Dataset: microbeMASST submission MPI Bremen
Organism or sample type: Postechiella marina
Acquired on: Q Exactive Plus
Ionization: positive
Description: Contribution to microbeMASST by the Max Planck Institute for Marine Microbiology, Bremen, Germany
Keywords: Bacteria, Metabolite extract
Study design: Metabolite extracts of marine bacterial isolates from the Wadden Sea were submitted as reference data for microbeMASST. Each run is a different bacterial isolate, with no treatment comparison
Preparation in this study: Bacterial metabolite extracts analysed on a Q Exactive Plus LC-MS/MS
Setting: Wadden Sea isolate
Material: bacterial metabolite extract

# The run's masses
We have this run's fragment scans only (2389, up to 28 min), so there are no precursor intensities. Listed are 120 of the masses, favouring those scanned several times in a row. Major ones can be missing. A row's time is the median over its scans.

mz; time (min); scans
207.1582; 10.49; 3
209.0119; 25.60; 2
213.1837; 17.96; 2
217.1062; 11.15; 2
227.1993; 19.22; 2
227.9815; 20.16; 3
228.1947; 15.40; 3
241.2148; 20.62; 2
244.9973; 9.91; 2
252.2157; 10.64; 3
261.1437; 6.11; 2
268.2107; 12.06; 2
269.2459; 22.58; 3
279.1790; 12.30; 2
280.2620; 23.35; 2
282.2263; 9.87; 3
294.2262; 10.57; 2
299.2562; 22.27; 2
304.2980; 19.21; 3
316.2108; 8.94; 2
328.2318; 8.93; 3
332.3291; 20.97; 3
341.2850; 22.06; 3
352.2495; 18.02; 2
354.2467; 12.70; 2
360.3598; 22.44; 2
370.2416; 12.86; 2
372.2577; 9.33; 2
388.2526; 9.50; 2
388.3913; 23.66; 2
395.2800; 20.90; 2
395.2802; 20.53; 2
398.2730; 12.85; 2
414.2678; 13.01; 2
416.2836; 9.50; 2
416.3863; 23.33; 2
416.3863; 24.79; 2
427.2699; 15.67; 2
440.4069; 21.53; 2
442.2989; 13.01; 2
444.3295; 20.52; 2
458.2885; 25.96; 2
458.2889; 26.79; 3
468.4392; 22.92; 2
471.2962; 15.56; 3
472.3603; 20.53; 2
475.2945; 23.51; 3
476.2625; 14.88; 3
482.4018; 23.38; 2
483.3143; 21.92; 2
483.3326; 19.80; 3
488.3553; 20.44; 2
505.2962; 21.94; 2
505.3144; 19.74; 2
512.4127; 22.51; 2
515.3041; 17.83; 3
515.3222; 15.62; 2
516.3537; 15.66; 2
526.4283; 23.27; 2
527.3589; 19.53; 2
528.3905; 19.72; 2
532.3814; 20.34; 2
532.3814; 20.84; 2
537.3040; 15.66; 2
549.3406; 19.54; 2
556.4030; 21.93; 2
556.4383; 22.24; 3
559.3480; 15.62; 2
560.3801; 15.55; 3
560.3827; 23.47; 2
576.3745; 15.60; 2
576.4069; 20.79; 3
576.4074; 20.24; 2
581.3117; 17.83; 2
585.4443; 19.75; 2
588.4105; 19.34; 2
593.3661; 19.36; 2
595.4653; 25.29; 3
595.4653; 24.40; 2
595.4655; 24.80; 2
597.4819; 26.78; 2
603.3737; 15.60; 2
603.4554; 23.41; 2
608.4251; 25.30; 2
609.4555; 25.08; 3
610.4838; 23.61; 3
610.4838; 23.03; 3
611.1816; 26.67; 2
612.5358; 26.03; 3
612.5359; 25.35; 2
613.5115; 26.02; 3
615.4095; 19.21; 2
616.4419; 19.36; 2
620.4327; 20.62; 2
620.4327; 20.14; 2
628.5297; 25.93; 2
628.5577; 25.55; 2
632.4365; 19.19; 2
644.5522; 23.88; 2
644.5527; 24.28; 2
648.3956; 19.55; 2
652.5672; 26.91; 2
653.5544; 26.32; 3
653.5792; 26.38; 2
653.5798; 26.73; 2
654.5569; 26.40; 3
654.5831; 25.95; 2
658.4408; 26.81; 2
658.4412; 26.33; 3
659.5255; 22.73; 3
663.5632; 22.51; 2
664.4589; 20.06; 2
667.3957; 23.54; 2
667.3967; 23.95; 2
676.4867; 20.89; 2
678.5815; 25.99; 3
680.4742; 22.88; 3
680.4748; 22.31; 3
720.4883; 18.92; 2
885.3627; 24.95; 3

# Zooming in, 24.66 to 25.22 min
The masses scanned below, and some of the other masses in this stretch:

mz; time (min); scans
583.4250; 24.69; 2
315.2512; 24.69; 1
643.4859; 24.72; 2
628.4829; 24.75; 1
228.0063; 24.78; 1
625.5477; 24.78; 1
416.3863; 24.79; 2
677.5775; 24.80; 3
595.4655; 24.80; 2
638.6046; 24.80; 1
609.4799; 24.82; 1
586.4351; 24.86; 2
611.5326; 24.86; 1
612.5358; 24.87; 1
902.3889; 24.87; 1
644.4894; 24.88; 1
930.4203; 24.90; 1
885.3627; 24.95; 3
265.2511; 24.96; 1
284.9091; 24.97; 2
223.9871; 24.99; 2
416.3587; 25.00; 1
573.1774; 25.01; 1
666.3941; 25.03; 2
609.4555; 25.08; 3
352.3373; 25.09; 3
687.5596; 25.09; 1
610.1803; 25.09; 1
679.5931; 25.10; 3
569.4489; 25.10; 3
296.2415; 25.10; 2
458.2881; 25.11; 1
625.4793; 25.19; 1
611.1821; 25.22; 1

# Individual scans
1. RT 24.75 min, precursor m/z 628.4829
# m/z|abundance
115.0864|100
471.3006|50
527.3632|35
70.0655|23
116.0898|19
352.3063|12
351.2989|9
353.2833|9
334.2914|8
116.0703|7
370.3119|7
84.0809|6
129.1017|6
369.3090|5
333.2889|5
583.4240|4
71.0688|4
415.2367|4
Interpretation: Low-mass fragments fit 116.0703 C5H10NO2+, 115.0864 C5H11N2O+, 84.0809 C5H10N+, 70.0655 C4H8N+. Possible markers: 70.0655 (proline immonium).

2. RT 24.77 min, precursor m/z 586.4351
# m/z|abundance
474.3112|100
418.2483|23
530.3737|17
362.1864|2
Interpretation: Mass differences fit C4H8 to 530.3737. Ranked ion formulas (unconfirmed): C36H61NO3P+, score 0.12.

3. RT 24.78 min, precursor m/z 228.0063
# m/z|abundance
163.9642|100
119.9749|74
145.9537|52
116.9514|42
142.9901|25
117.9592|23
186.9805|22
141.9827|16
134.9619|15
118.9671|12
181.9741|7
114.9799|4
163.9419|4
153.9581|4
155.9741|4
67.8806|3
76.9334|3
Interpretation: Likely inorganic or metal-containing ion. (p = 0.80)

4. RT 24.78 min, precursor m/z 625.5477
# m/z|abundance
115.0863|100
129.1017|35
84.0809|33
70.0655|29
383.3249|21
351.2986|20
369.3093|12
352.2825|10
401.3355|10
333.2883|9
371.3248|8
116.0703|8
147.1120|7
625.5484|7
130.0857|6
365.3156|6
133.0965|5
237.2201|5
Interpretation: Fragments: 383.3249 C22H43N2O3+, 351.2986 C21H39N2O2+, 129.1017 C6H13N2O+, 115.0863 C5H11N2O+, 84.0809 C5H10N+, 70.0655 C4H8N+. [M+H]+ of C37H72N2O5; a weak lead is CCCCCCCCCCCCCCCC(=O)OC(CCCCCCCCCCCCC)CC(=O)NC(CCCN)C(=O)O or something close to it. (p = 0.52). Likely class: Carboxylic acids and derivatives.
Ranked candidates for C37H72N2O5 [M+H]+: CCCCCCCCCCCCCCCC(=O)OC(CCCCCCCCCCCCC)CC(=O)NC(CCCN)C(=O)O 0.42; CCCCCCCCCCCCCCCC(=O)OC(CCCCCCCC)CCCCCCC(=O)NC(CCCN)C(=O)O 0.04; other 0.54

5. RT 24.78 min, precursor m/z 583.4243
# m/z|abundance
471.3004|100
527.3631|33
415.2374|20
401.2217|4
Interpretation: Mass differences fit C4H8 to 527.3631. Likely formula C37H59O3P ([M+H]+, ion C37H60O3P+). (p = 0.83). Likely class: Benzene and substituted derivatives.
Ranked candidates for C37H59O3P [M+H]+: CCCCC(CC)COP1Oc2c(cc(C(C)(C)C)cc2C(C)(C)C)Cc2cc(C(C)(C)C)cc(C(C)(C)C)c2O1 0.19; CCCCCCCCOP1Oc2c(cc(C(C)(C)C)cc2C(C)(C)C)Cc2cc(C(C)(C)C)cc(C(C)(C)C)c2O1 0.11; CCCCCCCCOc1c(C(C)(C)C)cc(C(C)(C)C)c2c1Cc1cc(C(C)(C)C)cc(C(C)(C)C)c1OPO2 0.03; other 0.67

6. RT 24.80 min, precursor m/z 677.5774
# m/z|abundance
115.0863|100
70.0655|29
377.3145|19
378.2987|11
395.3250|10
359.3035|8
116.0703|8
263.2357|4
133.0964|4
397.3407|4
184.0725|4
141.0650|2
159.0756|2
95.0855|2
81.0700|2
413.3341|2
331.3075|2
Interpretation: [M+H]+ of C41H76N2O5; a weak lead is CCCC=CCC=CCCCCCCCC(=O)OC(CCCCCCCCCCC)CCCCCCCC(=O)NC(CCCN)C(=O)O or something close to it. (p = 0.53)

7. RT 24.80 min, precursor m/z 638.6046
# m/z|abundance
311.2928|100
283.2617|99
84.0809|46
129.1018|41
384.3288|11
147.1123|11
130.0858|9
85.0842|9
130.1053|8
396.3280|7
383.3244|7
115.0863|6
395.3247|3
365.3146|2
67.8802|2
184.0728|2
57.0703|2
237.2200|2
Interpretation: Best ion formula, uncertain: C40H80NO4+. This scan alone may not settle the call. (p = 0.56)

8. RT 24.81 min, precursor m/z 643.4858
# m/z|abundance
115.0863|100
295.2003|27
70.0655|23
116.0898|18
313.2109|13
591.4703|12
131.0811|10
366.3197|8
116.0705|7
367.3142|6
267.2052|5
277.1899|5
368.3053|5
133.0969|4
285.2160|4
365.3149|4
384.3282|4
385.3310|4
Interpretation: Low-mass fragments fit 131.0811 C5H11N2O2+, 116.0705 C5H10NO2+, 115.0863 C5H11N2O+, 70.0655 C4H8N+. Possible markers: 70.0655 (proline immonium).

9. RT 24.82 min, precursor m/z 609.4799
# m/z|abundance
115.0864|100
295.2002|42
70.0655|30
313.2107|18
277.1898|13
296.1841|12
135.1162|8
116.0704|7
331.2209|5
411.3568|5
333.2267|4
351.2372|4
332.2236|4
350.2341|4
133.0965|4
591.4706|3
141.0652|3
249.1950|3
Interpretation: Peaks explained: 313.2107 C16H29N2O4+, 295.2002 C16H27N2O3+, 115.0864 C5H11N2O+, 70.0655 C4H8N+. Likely formula C35H64N2O6 ([M+H]+, ion C35H65N2O6+). (p = 0.80) Likely class: Carboxylic acids and derivatives.

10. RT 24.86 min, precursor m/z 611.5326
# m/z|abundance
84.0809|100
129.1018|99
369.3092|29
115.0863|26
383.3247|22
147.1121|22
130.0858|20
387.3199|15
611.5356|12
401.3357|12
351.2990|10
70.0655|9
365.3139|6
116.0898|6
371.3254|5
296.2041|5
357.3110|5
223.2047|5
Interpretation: Assigned ions: 369.3092 C21H41N2O3+, 129.1018 C6H13N2O+, 115.0863 C5H11N2O+, 84.0809 C5H10N+. [M+H]+ of C36H70N2O5; a weak lead is 5-amino-2-(9-undecanoyloxyicosanoylamino)pentanoic acid, CCCCCCCCCCCC(CCCCCCCC(=O)NC(CCCN)C(=O)O)OC(=O)CCCCCCCCCC or something close to it. (p = 0.53) Likely class: Carboxylic acids and derivatives.

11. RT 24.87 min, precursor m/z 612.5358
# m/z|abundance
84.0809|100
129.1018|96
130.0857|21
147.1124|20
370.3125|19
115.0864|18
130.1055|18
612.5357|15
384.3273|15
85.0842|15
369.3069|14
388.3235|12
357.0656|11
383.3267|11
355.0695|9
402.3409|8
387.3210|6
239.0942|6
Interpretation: Likely formula C36H70N2O5 ([M+H]+, ion C36H71N2O5+). (p = 0.93) Likely class: Carboxylic acids and derivatives. What was isolated is the M+1 isotope of that ion.

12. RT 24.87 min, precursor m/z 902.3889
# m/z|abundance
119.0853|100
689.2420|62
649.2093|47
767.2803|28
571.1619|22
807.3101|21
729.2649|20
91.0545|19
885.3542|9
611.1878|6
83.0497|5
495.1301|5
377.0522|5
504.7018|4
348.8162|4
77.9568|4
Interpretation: Best ion formula, uncertain: C53H62NO8P2+. This ion alone may not settle the call. (p = 0.66)

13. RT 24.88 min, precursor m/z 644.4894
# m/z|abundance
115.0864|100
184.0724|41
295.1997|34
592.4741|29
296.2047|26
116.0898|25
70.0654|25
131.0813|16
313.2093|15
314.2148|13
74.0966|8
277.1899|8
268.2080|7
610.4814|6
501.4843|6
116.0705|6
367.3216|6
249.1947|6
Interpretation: Low-mass fragments fit 131.0813 C5H11N2O2+, 116.0705 C5H10NO2+, 115.0864 C5H11N2O+, 74.0966 C4H12N+, 70.0654 C4H8N+. Possible markers: 70.0654 (proline immonium).

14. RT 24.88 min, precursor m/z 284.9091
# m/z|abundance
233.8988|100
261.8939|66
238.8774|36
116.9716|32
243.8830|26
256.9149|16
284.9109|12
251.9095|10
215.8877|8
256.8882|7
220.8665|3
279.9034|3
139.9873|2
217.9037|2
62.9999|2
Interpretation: Likely inorganic or metal-containing ion. (p = 0.80)

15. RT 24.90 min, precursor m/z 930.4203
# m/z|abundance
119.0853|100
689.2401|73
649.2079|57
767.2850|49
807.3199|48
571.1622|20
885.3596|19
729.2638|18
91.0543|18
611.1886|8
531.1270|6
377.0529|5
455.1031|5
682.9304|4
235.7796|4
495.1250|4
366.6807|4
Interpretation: Low-mass fragments fit 119.0853 C9H11+, 91.0543 C7H7+. Possible markers: 91.0543 (benzyl or tropylium).

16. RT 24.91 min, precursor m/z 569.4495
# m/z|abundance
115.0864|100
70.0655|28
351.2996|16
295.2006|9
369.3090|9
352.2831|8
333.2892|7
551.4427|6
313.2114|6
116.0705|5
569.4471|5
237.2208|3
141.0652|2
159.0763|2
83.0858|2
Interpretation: Likely formula C32H60N2O6 ([M+H]+, ion C32H61N2O6+). (p = 0.78) Likely class: Carboxylic acids and derivatives.

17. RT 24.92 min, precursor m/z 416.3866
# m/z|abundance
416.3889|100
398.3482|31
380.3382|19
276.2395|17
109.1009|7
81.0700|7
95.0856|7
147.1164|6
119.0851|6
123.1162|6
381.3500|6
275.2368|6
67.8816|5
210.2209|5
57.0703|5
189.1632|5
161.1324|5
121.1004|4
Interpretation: Mass differences fit H2O + NH3 to 381.3500. Composition C28H50NO+; not identified further. This ion alone may not settle the call. (p = 0.91)

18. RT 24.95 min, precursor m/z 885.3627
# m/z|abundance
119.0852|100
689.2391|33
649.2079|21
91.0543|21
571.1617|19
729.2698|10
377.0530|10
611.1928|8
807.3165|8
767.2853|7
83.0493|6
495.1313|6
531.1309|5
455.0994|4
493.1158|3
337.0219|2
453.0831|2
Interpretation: [M+H]+ of C53H58O8P2; best candidate, uncertain: CC(C)(c1ccccc1)c1ccc(OP2(=O)OCC3(CO2)COP(=O)(Oc2ccc(C(C)(C)c4ccccc4)cc2C(C)(C)c2ccccc2)OC3)c(C(C)(C)c2ccccc2)c1. (p = 0.58).
Ranked candidates for C53H58O8P2 [M+H]+: CC(C)(c1ccccc1)c1ccc(OP2(=O)OCC3(CO2)COP(=O)(Oc2ccc(C(C)(C)c4ccccc4)cc2C(C)(C)c2ccccc2)OC3)c(C(C)(C)c2ccccc2)c1 0.58; other 0.42

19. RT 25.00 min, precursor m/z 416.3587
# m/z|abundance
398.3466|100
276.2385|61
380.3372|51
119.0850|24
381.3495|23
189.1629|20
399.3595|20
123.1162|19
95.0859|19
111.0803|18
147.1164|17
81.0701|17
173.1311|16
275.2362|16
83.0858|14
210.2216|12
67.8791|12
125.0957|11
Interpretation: Mass differences fit 2 H2O to 380.3372. Low-mass fragments fit 147.1164 C11H15+, 123.1162 C9H15+, 119.0850 C9H11+, 95.0859 C7H11+, 81.0701 C6H9+.

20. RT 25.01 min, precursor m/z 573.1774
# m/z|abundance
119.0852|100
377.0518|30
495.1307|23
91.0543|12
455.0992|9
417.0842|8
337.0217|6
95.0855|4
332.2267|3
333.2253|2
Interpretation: Mass differences fit C6H6 to 495.1307. Low-mass fragments fit 119.0852 C9H11+, 91.0543 C7H7+.

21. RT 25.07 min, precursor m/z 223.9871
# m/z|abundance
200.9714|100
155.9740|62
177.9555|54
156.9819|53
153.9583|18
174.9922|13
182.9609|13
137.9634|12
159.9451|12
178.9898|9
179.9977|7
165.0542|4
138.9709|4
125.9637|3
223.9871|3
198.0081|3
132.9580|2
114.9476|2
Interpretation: Likely inorganic or metal-containing ion. (p = 0.80)

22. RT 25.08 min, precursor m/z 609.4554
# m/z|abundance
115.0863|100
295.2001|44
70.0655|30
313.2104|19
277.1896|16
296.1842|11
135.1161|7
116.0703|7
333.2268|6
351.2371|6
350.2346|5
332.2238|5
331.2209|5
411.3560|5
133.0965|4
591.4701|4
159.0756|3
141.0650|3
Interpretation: Best ion formula, uncertain: C32H66NO7S+. What was isolated is the M+1 isotope of that ion.

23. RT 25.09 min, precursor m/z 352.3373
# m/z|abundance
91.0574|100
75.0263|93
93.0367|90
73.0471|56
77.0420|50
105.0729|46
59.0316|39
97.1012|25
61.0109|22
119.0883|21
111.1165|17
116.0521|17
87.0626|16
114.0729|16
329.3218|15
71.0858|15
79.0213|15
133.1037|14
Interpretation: Low-mass fragments fit 111.1165 C8H15+, 97.1012 C7H13+, 71.0858 C5H11+.

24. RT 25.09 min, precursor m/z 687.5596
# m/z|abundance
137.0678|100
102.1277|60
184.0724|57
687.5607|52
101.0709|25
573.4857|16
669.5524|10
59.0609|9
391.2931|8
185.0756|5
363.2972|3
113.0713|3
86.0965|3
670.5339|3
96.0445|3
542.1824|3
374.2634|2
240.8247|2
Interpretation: Mass differences fit H2O to 669.5524. Low-mass fragments fit 102.1277 C6H16N+, 101.0709 C4H9N2O+, 59.0609 C2H7N2+.

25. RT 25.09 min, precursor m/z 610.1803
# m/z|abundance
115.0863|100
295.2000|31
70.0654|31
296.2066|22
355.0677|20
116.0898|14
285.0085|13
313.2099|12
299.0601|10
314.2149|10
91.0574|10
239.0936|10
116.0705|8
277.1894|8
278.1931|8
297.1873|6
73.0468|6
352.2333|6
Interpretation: Likely siloxane background ion. This scan alone may not settle the call. (p = 0.93)

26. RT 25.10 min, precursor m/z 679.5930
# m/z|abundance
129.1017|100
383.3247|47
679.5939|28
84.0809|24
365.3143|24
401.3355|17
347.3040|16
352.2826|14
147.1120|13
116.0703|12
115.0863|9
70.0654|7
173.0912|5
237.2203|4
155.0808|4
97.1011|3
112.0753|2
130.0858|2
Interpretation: Likely formula C41H78N2O5 ([M+H]+, ion C41H79N2O5+). (p = 0.74). Likely class: Carboxylic acids and derivatives.
Ranked candidates for C41H78N2O5 [M+H]+: CCCCCCCCCC=CCCCCCCCC(=O)OC(CCCCCCCC)CCCCCCCC(=O)NC(CCCN)C(=O)O 0.12; CCCCCCCCC=CCCCCCCCC(=O)OC(CCCCCCCCCCCCCCC)CC(=O)NC(CCCN)C(=O)O (in silico) 0.07; other 0.81

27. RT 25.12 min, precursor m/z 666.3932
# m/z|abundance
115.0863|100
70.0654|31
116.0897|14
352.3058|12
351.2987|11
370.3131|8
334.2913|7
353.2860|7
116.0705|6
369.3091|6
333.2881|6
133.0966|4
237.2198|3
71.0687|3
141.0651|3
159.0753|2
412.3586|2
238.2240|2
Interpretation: Low-mass fragments fit 116.0705 C5H10NO2+, 115.0863 C5H11N2O+, 70.0654 C4H8N+. Possible markers: 70.0654 (proline immonium).

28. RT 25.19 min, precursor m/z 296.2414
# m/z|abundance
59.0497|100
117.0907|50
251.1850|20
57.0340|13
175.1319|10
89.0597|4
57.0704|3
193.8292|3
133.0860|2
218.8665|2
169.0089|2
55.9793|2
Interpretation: Mass differences fit C2H7N to 251.1850. Fragments: 117.0907 C6H13O2+, 59.0497 C3H7O+. Likely formula C14H30O5 ([M+NH4]+, ion C14H34NO5+). (p = 0.71).
Ranked candidates for C14H30O5 [M+NH4]+: CCOCC(C)OCC(C)OCC(C)OCC(C)O 0.27; 2-[2-[2-(2-ethoxypropoxy)propoxy]propoxy]propan-1-ol, CCOC(C)COC(C)COC(C)COC(C)CO 0.08; CCOCCCOCCCOCCCOCCCO (in silico) 0.03; other 0.62

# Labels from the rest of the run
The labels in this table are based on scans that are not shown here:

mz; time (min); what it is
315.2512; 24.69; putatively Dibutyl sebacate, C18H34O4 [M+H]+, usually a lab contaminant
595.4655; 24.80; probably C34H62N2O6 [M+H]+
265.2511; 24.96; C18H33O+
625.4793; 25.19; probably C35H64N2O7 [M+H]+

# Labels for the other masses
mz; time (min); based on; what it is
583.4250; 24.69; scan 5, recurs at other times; probably C37H59O3P [M+H]+ (perhaps background, or a peak's tail)
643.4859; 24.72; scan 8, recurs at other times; unassigned (perhaps background, or a peak's tail)
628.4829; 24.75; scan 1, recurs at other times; unassigned (perhaps background, or a peak's tail)
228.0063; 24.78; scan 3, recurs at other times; probably an inorganic or metal-containing ion (perhaps background, or a peak's tail)
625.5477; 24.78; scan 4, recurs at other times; tentatively CCCCCCCCCCCCCCCC(=O)OC(CCCCCCCCCCCCC)CC(=O)NC(CCCN)C(=O)O or an isomer, C37H72N2O5 [M+H]+ (perhaps background, or a peak's tail)
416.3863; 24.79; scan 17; probably C28H50NO+
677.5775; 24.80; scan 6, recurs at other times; tentatively CCCC=CCC=CCCCCCCCC(=O)OC(CCCCCCCCCCC)CCCCCCCC(=O)NC(CCCN)C(=O)O or an isomer, C41H76N2O5 [M+H]+ (perhaps background, or a peak's tail)
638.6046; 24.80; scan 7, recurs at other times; tentatively C40H80NO4+ (perhaps background, or a peak's tail)
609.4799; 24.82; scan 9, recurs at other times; probably C35H64N2O6 [M+H]+ (perhaps background, or a peak's tail)
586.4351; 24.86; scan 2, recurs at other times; unassigned (perhaps background, or a peak's tail)
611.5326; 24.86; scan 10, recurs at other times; tentatively 5-amino-2-(9-undecanoyloxyicosanoylamino)pentanoic acid or an isomer, C36H70N2O5 [M+H]+ (perhaps background, or a peak's tail)
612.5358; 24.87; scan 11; perhaps an isotope peak of C36H71N2O5+
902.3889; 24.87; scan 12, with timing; probably [M+NH4]+ of the molecule that gives 885.3627 (C53H58O8P2), usually a lab contaminant
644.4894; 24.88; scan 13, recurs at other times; unassigned (perhaps background, or a peak's tail)
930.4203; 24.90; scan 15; unassigned
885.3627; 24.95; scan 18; tentatively CC(C)(c1ccccc1)c1ccc(OP2(=O)OCC3(CO2)COP(=O)(Oc2ccc(C(C)(C)c4ccccc4)cc2C(C)(C)c2ccccc2)OC3)c(C(C)(C)c2ccccc2)c1, C53H58O8P2 [M+H]+, usually a lab contaminant
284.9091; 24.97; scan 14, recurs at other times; probably an inorganic or metal-containing ion (perhaps background, or a peak's tail)
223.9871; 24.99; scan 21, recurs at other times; probably an inorganic or metal-containing ion (perhaps background, or a peak's tail)
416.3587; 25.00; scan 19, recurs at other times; unassigned (perhaps background, or a peak's tail)
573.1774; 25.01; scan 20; unassigned
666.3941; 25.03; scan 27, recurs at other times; unassigned (perhaps background, or a peak's tail)
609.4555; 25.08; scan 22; perhaps an isotope peak of C32H66NO7S+
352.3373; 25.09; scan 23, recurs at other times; unassigned (perhaps background, or a peak's tail)
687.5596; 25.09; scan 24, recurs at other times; unassigned (perhaps background, or a peak's tail)
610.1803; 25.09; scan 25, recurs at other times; probably a siloxane background ion (perhaps background, or a peak's tail)
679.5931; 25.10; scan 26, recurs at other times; probably C41H78N2O5 [M+H]+ (perhaps background, or a peak's tail)
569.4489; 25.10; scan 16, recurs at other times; probably C32H60N2O6 [M+H]+ (perhaps background, or a peak's tail)
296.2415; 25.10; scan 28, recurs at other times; probably C14H30O5 [M+NH4]+ (perhaps background, or a peak's tail)
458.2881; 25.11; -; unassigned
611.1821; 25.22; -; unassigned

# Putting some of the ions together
- At 24.95 min, 2 masses probably come from one molecule, tentatively CC(C)(c1ccccc1)c1ccc(OP2(=O)OCC3(CO2)COP(=O)(Oc2ccc(C(C)(C)c4ccccc4)cc2C(C)(C)c2ccccc2)OC3)c(C(C)(C)c2ccccc2)c1 (C53H58O8P2), usually a lab contaminant: 885.3627 [M+H]+ and 902.3889 [M+NH4]+.